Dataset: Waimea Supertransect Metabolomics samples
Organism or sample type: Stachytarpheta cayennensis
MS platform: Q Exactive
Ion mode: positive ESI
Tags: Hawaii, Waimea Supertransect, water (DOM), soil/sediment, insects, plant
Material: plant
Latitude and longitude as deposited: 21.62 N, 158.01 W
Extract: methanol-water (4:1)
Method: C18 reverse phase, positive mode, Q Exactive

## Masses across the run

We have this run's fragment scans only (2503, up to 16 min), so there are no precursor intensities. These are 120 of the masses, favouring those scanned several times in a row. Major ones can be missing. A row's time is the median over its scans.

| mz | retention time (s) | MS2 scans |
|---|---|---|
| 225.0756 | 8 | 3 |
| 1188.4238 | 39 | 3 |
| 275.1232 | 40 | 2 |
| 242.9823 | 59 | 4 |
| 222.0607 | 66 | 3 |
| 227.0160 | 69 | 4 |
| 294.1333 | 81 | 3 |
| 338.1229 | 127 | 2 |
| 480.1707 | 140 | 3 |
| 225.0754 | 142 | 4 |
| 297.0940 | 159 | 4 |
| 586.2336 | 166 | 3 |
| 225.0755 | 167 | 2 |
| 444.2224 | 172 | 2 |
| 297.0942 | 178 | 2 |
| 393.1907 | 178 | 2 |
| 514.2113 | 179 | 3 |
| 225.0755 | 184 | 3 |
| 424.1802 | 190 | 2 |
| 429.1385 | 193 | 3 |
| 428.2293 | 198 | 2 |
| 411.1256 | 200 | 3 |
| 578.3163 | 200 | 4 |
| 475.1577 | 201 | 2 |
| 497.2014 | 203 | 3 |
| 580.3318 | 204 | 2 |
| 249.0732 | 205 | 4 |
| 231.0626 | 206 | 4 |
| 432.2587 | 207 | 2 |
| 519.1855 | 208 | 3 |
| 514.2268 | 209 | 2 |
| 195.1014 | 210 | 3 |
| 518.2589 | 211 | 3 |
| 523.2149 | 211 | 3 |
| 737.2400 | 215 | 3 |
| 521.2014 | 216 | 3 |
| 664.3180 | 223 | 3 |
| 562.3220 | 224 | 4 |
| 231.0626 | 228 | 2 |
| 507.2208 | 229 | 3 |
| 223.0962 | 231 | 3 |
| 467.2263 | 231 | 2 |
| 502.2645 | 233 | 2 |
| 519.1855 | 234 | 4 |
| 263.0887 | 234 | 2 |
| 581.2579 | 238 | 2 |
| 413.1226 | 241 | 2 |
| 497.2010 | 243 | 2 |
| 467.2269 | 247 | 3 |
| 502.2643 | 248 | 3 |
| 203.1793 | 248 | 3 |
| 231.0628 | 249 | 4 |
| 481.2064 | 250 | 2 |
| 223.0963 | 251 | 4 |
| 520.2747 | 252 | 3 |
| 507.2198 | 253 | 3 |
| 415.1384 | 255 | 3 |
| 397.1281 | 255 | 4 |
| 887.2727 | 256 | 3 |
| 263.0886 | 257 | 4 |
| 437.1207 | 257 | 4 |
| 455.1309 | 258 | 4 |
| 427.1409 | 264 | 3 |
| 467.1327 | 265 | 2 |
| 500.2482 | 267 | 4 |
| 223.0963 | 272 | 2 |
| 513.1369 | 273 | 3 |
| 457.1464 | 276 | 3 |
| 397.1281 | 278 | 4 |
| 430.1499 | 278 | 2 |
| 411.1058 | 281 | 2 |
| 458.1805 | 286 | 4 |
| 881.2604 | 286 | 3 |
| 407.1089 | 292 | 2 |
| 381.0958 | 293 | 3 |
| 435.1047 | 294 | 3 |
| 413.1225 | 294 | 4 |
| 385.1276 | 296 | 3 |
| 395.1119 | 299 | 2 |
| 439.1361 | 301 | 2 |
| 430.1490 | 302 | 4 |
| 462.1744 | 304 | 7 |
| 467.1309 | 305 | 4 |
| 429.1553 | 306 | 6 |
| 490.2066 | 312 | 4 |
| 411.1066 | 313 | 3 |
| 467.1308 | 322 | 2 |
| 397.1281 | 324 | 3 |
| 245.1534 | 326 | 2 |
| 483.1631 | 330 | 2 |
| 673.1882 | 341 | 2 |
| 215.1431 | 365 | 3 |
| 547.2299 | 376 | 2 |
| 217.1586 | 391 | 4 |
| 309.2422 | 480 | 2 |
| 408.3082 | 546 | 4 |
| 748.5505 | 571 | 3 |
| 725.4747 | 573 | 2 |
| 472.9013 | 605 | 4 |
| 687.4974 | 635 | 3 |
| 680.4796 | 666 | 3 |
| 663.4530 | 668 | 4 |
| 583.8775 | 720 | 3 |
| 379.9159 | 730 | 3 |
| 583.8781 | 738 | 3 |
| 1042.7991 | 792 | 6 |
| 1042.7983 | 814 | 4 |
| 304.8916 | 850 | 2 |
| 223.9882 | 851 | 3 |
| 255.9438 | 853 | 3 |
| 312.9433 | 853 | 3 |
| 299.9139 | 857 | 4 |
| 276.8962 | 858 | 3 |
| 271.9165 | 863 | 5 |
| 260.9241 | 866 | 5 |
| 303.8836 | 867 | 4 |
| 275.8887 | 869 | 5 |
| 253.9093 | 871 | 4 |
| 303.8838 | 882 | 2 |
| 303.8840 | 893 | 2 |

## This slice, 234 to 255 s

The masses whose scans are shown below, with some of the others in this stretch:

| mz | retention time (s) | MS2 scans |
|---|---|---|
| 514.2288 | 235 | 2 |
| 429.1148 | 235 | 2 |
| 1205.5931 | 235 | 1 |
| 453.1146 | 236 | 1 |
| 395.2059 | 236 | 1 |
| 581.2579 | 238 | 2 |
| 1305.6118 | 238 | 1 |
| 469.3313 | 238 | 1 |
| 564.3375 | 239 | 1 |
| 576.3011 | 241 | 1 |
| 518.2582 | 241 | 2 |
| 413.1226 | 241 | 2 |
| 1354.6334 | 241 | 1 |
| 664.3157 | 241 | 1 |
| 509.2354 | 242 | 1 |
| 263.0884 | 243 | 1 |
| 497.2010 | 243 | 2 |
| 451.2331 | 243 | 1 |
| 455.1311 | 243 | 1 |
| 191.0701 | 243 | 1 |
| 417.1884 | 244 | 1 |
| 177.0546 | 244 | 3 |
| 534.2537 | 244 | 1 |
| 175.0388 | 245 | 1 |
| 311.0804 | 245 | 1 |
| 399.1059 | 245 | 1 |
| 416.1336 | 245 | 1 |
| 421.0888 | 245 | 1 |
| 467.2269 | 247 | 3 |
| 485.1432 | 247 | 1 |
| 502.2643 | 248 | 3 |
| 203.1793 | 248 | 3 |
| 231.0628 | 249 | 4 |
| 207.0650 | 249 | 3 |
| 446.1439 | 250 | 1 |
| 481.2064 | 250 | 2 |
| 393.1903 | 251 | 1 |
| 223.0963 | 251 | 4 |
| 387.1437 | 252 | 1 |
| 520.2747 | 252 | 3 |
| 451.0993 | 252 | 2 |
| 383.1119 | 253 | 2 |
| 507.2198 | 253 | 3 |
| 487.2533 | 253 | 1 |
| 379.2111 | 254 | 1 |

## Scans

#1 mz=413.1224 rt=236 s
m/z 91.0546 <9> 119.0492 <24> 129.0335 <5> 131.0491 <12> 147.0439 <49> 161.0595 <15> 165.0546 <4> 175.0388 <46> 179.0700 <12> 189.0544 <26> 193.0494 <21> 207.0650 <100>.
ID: The ion is C22H21O8+. (p = 0.98).
Peaks: 207.0650 C11H11O4+; 193.0494 C10H9O4+; 189.0544 C11H9O3+; 179.0700 C10H11O3+; 175.0388 C10H7O3+; 165.0546 C9H9O3+; 161.0595 C10H9O2+; 147.0439 C9H7O2+; 131.0491 C9H7O+; 129.0335 C9H5O+; 119.0492 C8H7O+; 91.0546 C7H7+

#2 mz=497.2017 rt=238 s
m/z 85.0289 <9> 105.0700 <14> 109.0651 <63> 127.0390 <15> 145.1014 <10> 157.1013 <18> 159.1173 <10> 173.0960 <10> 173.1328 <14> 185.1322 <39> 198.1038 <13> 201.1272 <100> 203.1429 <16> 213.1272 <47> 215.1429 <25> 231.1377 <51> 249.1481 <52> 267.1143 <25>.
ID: The ion is C24H33O11+. (p = 0.95). Likely class: Prenol lipids.
Peaks: 249.1481 C15H21O3+; 231.1377 C15H19O2+; 215.1429 C15H19O+; 213.1272 C15H17O+; 203.1429 C14H19O+; 201.1272 C14H17O+; 198.1038 C14H14O+•; 185.1322 C14H17+; 173.1328 C13H17+; 173.0960 C12H13O+; 159.1173 C12H15+; 157.1013 C12H13+; 145.1014 C11H13+; 127.0390 C6H7O3+; 109.0651 C7H9O+; 105.0700 C8H9+; 85.0289 C4H5O2+

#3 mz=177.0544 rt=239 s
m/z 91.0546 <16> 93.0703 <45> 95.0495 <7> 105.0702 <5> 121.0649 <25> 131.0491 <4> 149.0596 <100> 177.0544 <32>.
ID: The ion is C10H9O3+. (p = 1.00). Likely class: Benzofurans.
Peaks: 177.0544 C10H9O3+ precursor; 149.0596 C9H9O2+ (CO lost); 131.0491 C9H7O+ (CH2O2 lost); 121.0649 C8H9O+ (C2O2 lost); 105.0702 C8H9+ (C2O3 lost); 95.0495 C6H7O+ (C4H2O2 lost); 93.0703 C7H9+ (C3O3 lost); 91.0546 C7H7+ (C3H2O3 lost)

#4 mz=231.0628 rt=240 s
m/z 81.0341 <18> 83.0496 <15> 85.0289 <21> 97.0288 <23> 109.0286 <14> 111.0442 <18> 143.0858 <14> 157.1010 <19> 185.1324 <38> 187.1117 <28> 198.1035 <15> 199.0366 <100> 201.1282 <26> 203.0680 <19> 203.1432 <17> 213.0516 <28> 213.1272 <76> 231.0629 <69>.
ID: Likely formula C11H12O4 ([M+Na]+, ion C11H12NaO4+). (p = 0.83).
Peaks: 231.0629 C11H12NaO4+ precursor; 213.0516 C11H10NaO3+ (H2O lost); 203.0680 C10H12NaO3+ (CO lost); 199.0366 C10H8NaO3+ (CH4O lost); 111.0442 C6H7O2+; 109.0286 C6H5O2+; 97.0288 C5H5O2+; 85.0289 C4H5O2+; 83.0496 C5H7O+; 81.0341 C5H5O+

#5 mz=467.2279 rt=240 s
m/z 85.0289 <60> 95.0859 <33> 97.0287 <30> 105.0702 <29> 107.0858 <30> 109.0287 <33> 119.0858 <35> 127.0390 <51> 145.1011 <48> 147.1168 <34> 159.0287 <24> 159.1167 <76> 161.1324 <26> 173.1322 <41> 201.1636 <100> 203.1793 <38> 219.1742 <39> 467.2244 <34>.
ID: The ion is C24H35O9+. (p = 0.99). Likely class: Prenol lipids.
Peaks: 467.2244 C24H35O9+ precursor; 219.1742 C15H23O+; 203.1793 C15H23+; 201.1636 C15H21+; 173.1322 C13H17+; 161.1324 C12H17+; 159.1167 C12H15+; 159.0287 C6H7O5+; 147.1168 C11H15+; 145.1011 C11H13+; 127.0390 C6H7O3+; 119.0858 C9H11+; 109.0287 C6H5O2+; 107.0858 C8H11+; 105.0702 C8H9+; 97.0287 C5H5O2+; 95.0859 C7H11+; 85.0289 C4H5O2+

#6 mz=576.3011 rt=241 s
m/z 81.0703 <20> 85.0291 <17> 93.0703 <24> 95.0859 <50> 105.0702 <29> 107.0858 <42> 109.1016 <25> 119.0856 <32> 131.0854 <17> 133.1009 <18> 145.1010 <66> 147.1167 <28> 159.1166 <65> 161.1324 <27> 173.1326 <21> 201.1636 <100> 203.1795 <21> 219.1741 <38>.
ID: Likely formula C27H42O12 ([M+NH4]+, ion C27H46NO12+). (p = 0.99). Likely class: Prenol lipids.
Peaks: 219.1741 C15H23O+; 203.1795 C15H23+; 201.1636 C15H21+; 173.1326 C13H17+; 161.1324 C12H17+; 159.1166 C12H15+; 147.1167 C11H15+; 145.1010 C11H13+; 133.1009 C10H13+; 131.0854 C10H11+; 119.0856 C9H11+; 109.1016 C8H13+; 107.0858 C8H11+; 105.0702 C8H9+; 95.0859 C7H11+; 93.0703 C7H9+; 85.0291 C4H5O2+; 81.0703 C6H9+

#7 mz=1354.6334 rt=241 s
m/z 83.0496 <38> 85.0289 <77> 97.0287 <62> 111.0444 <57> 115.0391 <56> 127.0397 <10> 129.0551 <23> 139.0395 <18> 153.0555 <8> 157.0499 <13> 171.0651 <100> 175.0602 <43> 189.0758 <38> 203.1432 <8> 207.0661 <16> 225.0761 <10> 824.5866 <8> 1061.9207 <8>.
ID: Fragments with one fitting formula: 171.0651 C8H11O4+, 157.0499 C7H9O4+, 139.0395 C7H7O3+, 129.0551 C6H9O3+, 115.0391 C5H7O3+, 111.0444 C6H7O2+, 97.0287 C5H5O2+, 85.0289 C4H5O2+, 83.0496 C5H7O+. No confident formula. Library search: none.

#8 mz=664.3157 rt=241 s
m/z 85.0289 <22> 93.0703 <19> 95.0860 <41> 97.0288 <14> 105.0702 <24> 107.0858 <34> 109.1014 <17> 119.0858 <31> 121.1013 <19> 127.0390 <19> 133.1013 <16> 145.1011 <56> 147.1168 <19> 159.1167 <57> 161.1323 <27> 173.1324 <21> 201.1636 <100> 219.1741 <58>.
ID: Likely formula C30H46O15 ([M+NH4]+, ion C30H50NO15+). (p = 0.97). Likely class: Prenol lipids.
Peaks: 219.1741 C15H23O+; 201.1636 C15H21+; 173.1324 C13H17+; 161.1323 C12H17+; 159.1167 C12H15+; 147.1168 C11H15+; 145.1011 C11H13+; 133.1013 C10H13+; 127.0390 C6H7O3+; 121.1013 C9H13+; 119.0858 C9H11+; 109.1014 C8H13+; 107.0858 C8H11+; 105.0702 C8H9+; 97.0288 C5H5O2+; 95.0860 C7H11+; 93.0703 C7H9+; 85.0289 C4H5O2+

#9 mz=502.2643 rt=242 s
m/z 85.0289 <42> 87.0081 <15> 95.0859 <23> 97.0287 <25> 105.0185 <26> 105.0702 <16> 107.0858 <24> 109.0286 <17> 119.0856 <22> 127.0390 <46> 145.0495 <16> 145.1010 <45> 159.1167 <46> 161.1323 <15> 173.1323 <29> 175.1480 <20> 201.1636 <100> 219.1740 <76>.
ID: Likely formula C24H36O10 ([M+NH4]+, ion C24H40NO10+). (p = 0.99). Likely class: Prenol lipids.
Peaks: 219.1740 C15H23O+; 201.1636 C15H21+; 175.1480 C13H19+; 173.1323 C13H17+; 161.1323 C12H17+; 159.1167 C12H15+; 145.1010 C11H13+; 145.0495 C6H9O4+; 127.0390 C6H7O3+; 119.0856 C9H11+; 109.0286 C6H5O2+; 107.0858 C8H11+; 105.0702 C8H9+; 105.0185 C3H5O4+; 97.0287 C5H5O2+; 95.0859 C7H11+; 87.0081 C3H3O3+; 85.0289 C4H5O2+

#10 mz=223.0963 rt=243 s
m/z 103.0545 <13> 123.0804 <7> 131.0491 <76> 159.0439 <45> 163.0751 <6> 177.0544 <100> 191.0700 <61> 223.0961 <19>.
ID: Likely formula C12H14O4 ([M+H]+, ion C12H15O4+). (p = 0.91).
Candidates for C12H14O4 [M+H]+, with the chance of each: 0.06 dimethyl 2-benzylpropanedioate, COC(=O)C(Cc1ccccc1)C(=O)OC; 0.04 dimethyl 3,3a,6,6a-tetrahydropentalene-1,4-dicarboxylate, COC(=O)C1=CCC2C(C(=O)OC)=CCC12; 0.90 other
Peaks: 223.0961 C12H15O4+ precursor; 191.0700 C11H11O3+ (CH4O lost); 177.0544 C10H9O3+ (C2H6O lost); 163.0751 C10H11O2+ (C2H4O2 lost); 159.0439 C10H7O2+; 131.0491 C9H7O+ (C3H8O3 lost); 123.0804 C8H11O+; 103.0545 C8H7+

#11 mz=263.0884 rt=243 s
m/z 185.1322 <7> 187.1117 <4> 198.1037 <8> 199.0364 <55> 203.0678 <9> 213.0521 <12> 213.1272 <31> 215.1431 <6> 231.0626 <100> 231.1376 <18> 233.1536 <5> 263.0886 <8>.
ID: Likely formula C12H16O5 ([M+Na]+, ion C12H16NaO5+). A better scan would help confirm this. (p = 0.90).
Peaks: 263.0886 C12H16NaO5+ precursor; 231.0626 C11H12NaO4+ (CH4O lost); 203.0678 C10H12NaO3+ (C2H4O2 lost)

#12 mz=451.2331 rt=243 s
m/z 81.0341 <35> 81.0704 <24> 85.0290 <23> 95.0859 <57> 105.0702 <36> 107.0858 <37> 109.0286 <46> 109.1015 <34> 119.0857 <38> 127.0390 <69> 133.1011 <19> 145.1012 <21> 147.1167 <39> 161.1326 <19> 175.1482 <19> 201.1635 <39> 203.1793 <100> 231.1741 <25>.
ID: The ion is C24H35O8+. (p = 0.98). Likely class: Prenol lipids.
Peaks: 231.1741 C16H23O+; 203.1793 C15H23+; 201.1635 C15H21+; 175.1482 C13H19+; 161.1326 C12H17+; 147.1167 C11H15+; 145.1012 C11H13+; 133.1011 C10H13+; 127.0390 C6H7O3+; 119.0857 C9H11+; 109.1015 C8H13+; 109.0286 C6H5O2+; 107.0858 C8H11+; 105.0702 C8H9+; 95.0859 C7H11+; 85.0290 C4H5O2+; 81.0704 C6H9+; 81.0341 C5H5O+

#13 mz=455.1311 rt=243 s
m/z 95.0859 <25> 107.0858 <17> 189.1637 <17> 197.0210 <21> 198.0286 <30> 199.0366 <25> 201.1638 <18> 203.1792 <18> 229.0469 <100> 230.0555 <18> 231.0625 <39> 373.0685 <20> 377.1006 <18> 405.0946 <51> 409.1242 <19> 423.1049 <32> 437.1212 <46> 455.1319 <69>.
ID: The ion is C22H24NaO9+. This ion alone may not settle the call. (p = 0.90).
Peaks: 455.1319 C22H24NaO9+ precursor; 437.1212 C22H22NaO8+ (H2O lost); 423.1049 C21H20NaO8+ (CH4O lost); 377.1006 C20H18NaO6+ (C2H6O3 lost); 231.0625 C11H12NaO4+; 230.0555 C11H11NaO4+•; 229.0469 C11H10NaO4+; 201.1638 C15H21+; 199.0366 C10H8NaO3+; 198.0286 C10H7NaO3+•; 197.0210 C10H6NaO3+; 189.1637 C14H21+; 107.0858 C8H11+; 95.0859 C7H11+

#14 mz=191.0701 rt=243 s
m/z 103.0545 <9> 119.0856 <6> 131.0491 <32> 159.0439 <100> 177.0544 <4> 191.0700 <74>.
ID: The ion is C11H11O3+. (p = 1.00).
Peaks: 191.0700 C11H11O3+ precursor; 177.0544 C10H9O3+ (CH2 lost); 159.0439 C10H7O2+ (CH4O lost); 131.0491 C9H7O+ (C2H4O2 lost); 119.0856 C9H11+ (C2O3 lost); 103.0545 C8H7+ (C3H4O3 lost)

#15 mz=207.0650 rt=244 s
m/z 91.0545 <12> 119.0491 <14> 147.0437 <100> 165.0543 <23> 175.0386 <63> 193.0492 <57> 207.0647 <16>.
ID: The ion is C11H11O4+. May be an in-source fragment. (p = 1.00).
Peaks: 207.0647 C11H11O4+ precursor; 193.0492 C10H9O4+ (CH2 lost); 175.0386 C10H7O3+ (CH4O lost); 165.0543 C9H9O3+ (C2H2O lost); 147.0437 C9H7O2+ (C2H4O2 lost); 119.0491 C8H7O+ (C3H4O3 lost); 91.0545 C7H7+

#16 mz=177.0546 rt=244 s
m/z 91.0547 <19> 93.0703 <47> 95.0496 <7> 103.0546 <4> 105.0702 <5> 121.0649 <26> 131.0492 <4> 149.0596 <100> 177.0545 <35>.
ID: The ion is C10H9O3+. (p = 1.00). Likely class: Benzofurans.
Peaks: 177.0545 C10H9O3+ precursor; 149.0596 C9H9O2+ (CO lost); 131.0492 C9H7O+ (CH2O2 lost); 121.0649 C8H9O+ (C2O2 lost); 105.0702 C8H9+ (C2O3 lost); 103.0546 C8H7+ (C2H2O3 lost); 95.0496 C6H7O+ (C4H2O2 lost); 93.0703 C7H9+ (C3O3 lost); 91.0547 C7H7+ (C3H2O3 lost)

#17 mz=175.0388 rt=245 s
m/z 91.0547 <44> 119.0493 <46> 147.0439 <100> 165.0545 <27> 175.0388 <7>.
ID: The ion is C10H7O3+. (p = 1.00).
Peaks: 175.0388 C10H7O3+ precursor; 147.0439 C9H7O2+ (CO lost); 119.0493 C8H7O+ (C2O2 lost); 91.0547 C7H7+ (C3O3 lost)

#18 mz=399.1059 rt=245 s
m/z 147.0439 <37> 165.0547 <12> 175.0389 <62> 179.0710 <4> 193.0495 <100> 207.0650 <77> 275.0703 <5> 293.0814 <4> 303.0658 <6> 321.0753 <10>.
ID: Tentative composition C21H19O8+. (p = 0.54).
Peaks: 321.0753 C19H13O5+ (C2H6O3 lost); 303.0658 C19H11O4+; 293.0814 C18H13O4+; 275.0703 C18H11O3+; 207.0650 C11H11O4+; 193.0495 C10H9O4+; 179.0710 C10H11O3+; 175.0389 C10H7O3+; 165.0547 C9H9O3+; 147.0439 C9H7O2+

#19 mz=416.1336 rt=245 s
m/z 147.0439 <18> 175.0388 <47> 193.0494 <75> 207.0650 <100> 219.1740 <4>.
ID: The ion is C21H22NO8+. (p = 0.94).
Peaks: 207.0650 C11H11O4+; 193.0494 C10H9O4+; 175.0388 C10H7O3+; 147.0439 C9H7O2+

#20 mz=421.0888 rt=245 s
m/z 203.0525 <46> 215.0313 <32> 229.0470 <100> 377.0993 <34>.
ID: Likely formula C21H18O8 ([M+Na]+, ion C21H18NaO8+). This ion alone may not settle the call. (p = 0.80).
Peaks: 377.0993 C20H18NaO6+ (CO2 lost); 229.0470 C11H10NaO4+; 215.0313 C10H8NaO4+

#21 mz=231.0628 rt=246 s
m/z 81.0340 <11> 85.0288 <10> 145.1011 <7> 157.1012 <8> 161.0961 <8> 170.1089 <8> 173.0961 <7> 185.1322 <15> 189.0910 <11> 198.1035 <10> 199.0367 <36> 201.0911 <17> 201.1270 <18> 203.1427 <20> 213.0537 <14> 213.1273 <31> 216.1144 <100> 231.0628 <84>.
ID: Likely formula C11H12O4 ([M+Na]+, ion C11H12NaO4+).

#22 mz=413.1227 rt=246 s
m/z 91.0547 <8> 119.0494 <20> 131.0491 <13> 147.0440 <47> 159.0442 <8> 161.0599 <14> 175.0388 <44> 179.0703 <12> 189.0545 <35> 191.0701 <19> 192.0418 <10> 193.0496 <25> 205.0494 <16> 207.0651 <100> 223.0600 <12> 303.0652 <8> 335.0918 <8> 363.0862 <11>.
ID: The ion is C22H21O8+. (p = 0.98).
Peaks: 363.0862 C21H15O6+; 335.0918 C20H15O5+ (C2H6O3 lost); 303.0652 C19H11O4+; 223.0600 C11H11O5+; 207.0651 C11H11O4+; 205.0494 C11H9O4+; 193.0496 C10H9O4+; 191.0701 C11H11O3+; 189.0545 C11H9O3+; 179.0703 C10H11O3+; 175.0388 C10H7O3+; 161.0599 C10H9O2+; 159.0442 C10H7O2+; 147.0440 C9H7O2+; 131.0491 C9H7O+; 119.0494 C8H7O+; 91.0547 C7H7+

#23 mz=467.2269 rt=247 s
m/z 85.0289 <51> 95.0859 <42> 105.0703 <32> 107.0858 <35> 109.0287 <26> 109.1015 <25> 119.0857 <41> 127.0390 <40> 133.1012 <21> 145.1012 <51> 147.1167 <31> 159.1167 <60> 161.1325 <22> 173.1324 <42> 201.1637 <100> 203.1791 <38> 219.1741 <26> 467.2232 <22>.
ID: Comes out with scan 9, and the two masses fit one molecule, C24H36O10, as [M+NH4]+ there and [M+H-H2O]+ here. So this ion is probably C24H35O9+.
Peaks: 467.2232 C24H35O9+ precursor; 219.1741 C15H23O+; 203.1791 C15H23+; 201.1637 C15H21+; 173.1324 C13H17+; 161.1325 C12H17+; 159.1167 C12H15+; 147.1167 C11H15+; 145.1012 C11H13+; 133.1012 C10H13+; 127.0390 C6H7O3+; 119.0857 C9H11+; 109.1015 C8H13+; 109.0287 C6H5O2+; 107.0858 C8H11+; 105.0703 C8H9+; 95.0859 C7H11+; 85.0289 C4H5O2+

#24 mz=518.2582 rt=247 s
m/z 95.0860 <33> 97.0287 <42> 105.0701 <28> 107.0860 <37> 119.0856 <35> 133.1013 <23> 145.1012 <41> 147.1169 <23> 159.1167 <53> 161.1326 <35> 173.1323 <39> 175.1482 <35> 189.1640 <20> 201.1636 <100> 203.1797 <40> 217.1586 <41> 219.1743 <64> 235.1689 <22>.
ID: Likely formula C24H36O11 ([M+NH4]+, ion C24H40NO11+). (p = 0.99).
Peaks: 235.1689 C15H23O2+; 219.1743 C15H23O+; 217.1586 C15H21O+; 203.1797 C15H23+; 201.1636 C15H21+; 189.1640 C14H21+; 175.1482 C13H19+; 173.1323 C13H17+; 161.1326 C12H17+; 159.1167 C12H15+; 147.1169 C11H15+; 145.1012 C11H13+; 133.1013 C10H13+; 119.0856 C9H11+; 107.0860 C8H11+; 105.0701 C8H9+; 97.0287 C5H5O2+; 95.0860 C7H11+

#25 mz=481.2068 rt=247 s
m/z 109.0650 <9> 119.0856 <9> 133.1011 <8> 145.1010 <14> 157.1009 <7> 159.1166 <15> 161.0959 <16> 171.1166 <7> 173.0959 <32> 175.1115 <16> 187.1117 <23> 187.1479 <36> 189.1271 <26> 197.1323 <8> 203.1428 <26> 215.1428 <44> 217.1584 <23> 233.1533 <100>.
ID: The ion is C24H33O10+. (p = 0.99). Likely class: Prenol lipids.
Peaks: 233.1533 C15H21O2+; 217.1584 C15H21O+; 215.1428 C15H19O+; 203.1428 C14H19O+; 197.1323 C15H17+; 189.1271 C13H17O+; 187.1479 C14H19+; 187.1117 C13H15O+; 175.1115 C12H15O+; 173.0959 C12H13O+; 171.1166 C13H15+; 161.0959 C11H13O+; 159.1166 C12H15+; 157.1009 C12H13+; 145.1010 C11H13+; 133.1011 C10H13+; 119.0856 C9H11+; 109.0650 C7H9O+

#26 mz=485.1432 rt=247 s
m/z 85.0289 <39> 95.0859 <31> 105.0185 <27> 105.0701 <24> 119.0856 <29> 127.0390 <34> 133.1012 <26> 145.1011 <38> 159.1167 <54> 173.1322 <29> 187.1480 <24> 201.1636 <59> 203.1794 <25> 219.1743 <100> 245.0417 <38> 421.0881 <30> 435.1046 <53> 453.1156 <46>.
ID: Likely formula C23H26O10 ([M+Na]+, ion C23H26NaO10+). A better scan would help confirm this. (p = 0.82).
Peaks: 453.1156 C22H22NaO9+ (CH4O lost); 245.0417 C11H10NaO5+; 219.1743 C15H23O+; 203.1794 C15H23+; 201.1636 C15H21+; 187.1480 C14H19+; 173.1322 C13H17+; 159.1167 C12H15+; 145.1011 C11H13+; 133.1012 C10H13+; 127.0390 C6H7O3+; 119.0856 C9H11+; 105.0701 C8H9+; 105.0185 C3H5O4+; 95.0859 C7H11+; 85.0289 C4H5O2+

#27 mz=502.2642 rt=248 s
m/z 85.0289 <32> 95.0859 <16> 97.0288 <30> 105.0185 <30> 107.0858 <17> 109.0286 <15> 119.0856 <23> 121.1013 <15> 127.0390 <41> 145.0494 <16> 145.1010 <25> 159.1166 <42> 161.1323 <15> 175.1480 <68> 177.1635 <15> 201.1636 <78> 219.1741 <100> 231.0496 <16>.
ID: Likely formula C24H36O10 ([M+NH4]+, ion C24H40NO10+). (p = 0.99). Likely class: Prenol lipids.
Peaks: 231.0496 C9H11O7+; 219.1741 C15H23O+; 201.1636 C15H21+; 177.1635 C13H21+; 175.1480 C13H19+; 161.1323 C12H17+; 159.1166 C12H15+; 145.1010 C11H13+; 145.0494 C6H9O4+; 127.0390 C6H7O3+; 121.1013 C9H13+; 119.0856 C9H11+; 109.0286 C6H5O2+; 107.0858 C8H11+; 105.0185 C3H5O4+; 97.0288 C5H5O2+; 95.0859 C7H11+; 85.0289 C4H5O2+

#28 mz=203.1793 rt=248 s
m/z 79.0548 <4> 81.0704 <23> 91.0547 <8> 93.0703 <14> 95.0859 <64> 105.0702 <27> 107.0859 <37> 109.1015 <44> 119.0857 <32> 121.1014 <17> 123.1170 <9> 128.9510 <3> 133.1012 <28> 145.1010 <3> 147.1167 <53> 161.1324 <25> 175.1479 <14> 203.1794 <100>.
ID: The ion is C15H23+. (p = 1.00).
Peaks: 203.1794 C15H23+ precursor; 175.1479 C13H19+ (C2H4 lost); 161.1324 C12H17+ (C3H6 lost); 147.1167 C11H15+ (C4H8 lost); 145.1010 C11H13+ (C4H10 lost); 133.1012 C10H13+ (C5H10 lost); 123.1170 C9H15+ (C6H8 lost); 121.1014 C9H13+ (C6H10 lost); 119.0857 C9H11+ (C6H12 lost); 109.1015 C8H13+ (C7H10 lost); 107.0859 C8H11+ (C7H12 lost); 105.0702 C8H9+ (C7H14 lost); 95.0859 C7H11+; 93.0703 C7H9+; 91.0547 C7H7+; 81.0704 C6H9+; 79.0548 C6H7+

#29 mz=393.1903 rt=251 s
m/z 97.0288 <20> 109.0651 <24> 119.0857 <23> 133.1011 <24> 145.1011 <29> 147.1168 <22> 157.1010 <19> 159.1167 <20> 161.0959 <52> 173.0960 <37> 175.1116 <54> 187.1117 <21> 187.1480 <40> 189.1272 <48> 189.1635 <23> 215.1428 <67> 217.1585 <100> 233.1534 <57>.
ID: Likely formula C21H28O7 ([M+H]+, ion C21H29O7+). (p = 0.76).
Peaks: 233.1534 C15H21O2+; 217.1585 C15H21O+; 215.1428 C15H19O+; 189.1635 C14H21+; 189.1272 C13H17O+; 187.1480 C14H19+; 187.1117 C13H15O+; 175.1116 C12H15O+; 173.0960 C12H13O+; 161.0959 C11H13O+; 159.1167 C12H15+; 157.1010 C12H13+; 147.1168 C11H15+; 145.1011 C11H13+; 133.1011 C10H13+; 119.0857 C9H11+; 109.0651 C7H9O+; 97.0288 C5H5O2+

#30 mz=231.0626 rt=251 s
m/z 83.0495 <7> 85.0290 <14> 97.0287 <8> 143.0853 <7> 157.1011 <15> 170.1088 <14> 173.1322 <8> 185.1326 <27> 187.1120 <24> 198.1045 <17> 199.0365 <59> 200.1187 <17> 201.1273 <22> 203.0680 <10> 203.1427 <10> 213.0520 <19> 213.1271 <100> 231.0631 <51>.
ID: Likely formula C11H12O4 ([M+Na]+, ion C11H12NaO4+).

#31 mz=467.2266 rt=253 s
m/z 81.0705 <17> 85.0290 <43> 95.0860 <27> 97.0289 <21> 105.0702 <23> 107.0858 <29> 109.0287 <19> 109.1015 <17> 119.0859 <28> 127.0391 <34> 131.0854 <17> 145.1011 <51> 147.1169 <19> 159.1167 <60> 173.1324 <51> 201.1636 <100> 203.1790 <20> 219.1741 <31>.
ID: Elutes with scan 9, and together they fit one molecule, C24H36O10, as [M+NH4]+ there and [M+H-H2O]+ here. So this ion is probably C24H35O9+.
Peaks: 219.1741 C15H23O+; 203.1790 C15H23+; 201.1636 C15H21+; 173.1324 C13H17+; 159.1167 C12H15+; 147.1169 C11H15+; 145.1011 C11H13+; 131.0854 C10H11+; 127.0391 C6H7O3+; 119.0859 C9H11+; 109.1015 C8H13+; 109.0287 C6H5O2+; 107.0858 C8H11+; 105.0702 C8H9+; 97.0289 C5H5O2+; 95.0860 C7H11+; 85.0290 C4H5O2+; 81.0705 C6H9+

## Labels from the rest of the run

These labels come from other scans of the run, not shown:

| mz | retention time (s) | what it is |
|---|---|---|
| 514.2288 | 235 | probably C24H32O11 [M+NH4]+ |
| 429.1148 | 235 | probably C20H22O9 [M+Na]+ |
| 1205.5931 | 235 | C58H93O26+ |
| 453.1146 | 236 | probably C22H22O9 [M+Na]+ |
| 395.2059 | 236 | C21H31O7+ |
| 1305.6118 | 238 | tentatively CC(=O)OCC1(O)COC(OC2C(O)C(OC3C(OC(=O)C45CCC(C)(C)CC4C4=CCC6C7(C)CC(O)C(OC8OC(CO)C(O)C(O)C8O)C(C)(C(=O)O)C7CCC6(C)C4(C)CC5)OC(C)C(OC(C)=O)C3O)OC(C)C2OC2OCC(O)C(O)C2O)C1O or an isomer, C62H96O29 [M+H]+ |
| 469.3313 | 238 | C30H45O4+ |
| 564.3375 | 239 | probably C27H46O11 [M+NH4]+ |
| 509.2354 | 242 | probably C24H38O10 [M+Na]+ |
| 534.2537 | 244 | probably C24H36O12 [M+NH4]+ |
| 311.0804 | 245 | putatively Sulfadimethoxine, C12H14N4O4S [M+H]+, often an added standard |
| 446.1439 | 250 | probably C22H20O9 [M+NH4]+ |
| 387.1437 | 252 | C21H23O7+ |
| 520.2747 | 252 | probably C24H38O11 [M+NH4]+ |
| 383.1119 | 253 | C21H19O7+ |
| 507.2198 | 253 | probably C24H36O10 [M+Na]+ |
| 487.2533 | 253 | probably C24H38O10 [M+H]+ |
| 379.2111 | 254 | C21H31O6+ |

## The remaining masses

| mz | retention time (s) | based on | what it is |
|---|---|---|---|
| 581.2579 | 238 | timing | probably [M+Na]+ of the molecule that gives 576.3011 (C27H42O12) |
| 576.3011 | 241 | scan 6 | probably C27H42O12 [M+NH4]+ |
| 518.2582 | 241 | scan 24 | probably C24H36O11 [M+NH4]+ |
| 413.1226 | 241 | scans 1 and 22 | C22H21O8+ |
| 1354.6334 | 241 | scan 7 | unassigned |
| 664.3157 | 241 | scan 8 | probably C30H46O15 [M+NH4]+ |
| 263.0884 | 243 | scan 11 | probably C12H16O5 [M+Na]+ |
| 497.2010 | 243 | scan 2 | C24H33O11+ |
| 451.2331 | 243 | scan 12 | C24H35O8+ |
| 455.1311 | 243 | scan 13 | probably C22H24NaO9+ |
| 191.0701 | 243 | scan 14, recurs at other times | C11H11O3+ (perhaps background, or a peak's tail) |
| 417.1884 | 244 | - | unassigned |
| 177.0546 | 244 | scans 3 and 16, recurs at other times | C10H9O3+ (perhaps background, or a peak's tail) |
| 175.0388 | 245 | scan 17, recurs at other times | C10H7O3+ (perhaps background, or a peak's tail) |
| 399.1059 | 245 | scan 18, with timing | probably [M+H]+ of the molecule that gives 421.0888 (C21H18O8) |
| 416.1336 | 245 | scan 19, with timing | probably [M+NH4]+ of the molecule that gives 421.0888 (C21H18O8) |
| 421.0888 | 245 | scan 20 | probably C21H18O8 [M+Na]+ |
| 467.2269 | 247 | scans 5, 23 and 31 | C24H35O9+ |
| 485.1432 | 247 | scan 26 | probably C23H26O10 [M+Na]+ |
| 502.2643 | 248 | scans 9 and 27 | probably C24H36O10 [M+NH4]+ |
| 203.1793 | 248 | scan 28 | C15H23+ |
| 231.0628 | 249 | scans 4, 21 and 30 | probably C11H12O4 [M+Na]+ |
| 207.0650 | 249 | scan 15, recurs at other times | C11H11O4+ (perhaps background, or a peak's tail) |
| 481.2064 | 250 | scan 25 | C24H33O10+ |
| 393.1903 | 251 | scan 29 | probably C21H28O7 [M+H]+ |
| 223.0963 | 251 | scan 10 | probably C12H14O4 [M+H]+ |
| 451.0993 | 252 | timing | probably [M+Na]+ of the molecule that gives 446.1439 (C22H20O9) |

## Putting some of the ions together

- At 241 s, 2 masses probably come from one molecule, C27H42O12: 576.3011 [M+NH4]+ and 581.2579 [M+Na]+.
- At 245 s, 3 masses probably come from one molecule, C21H18O8: 421.0888 [M+Na]+, 399.1059 [M+H]+ and 416.1336 [M+NH4]+.
- At 250 s, 2 masses probably come from one molecule, C22H20O9: 446.1439 [M+NH4]+ and 451.0993 [M+Na]+.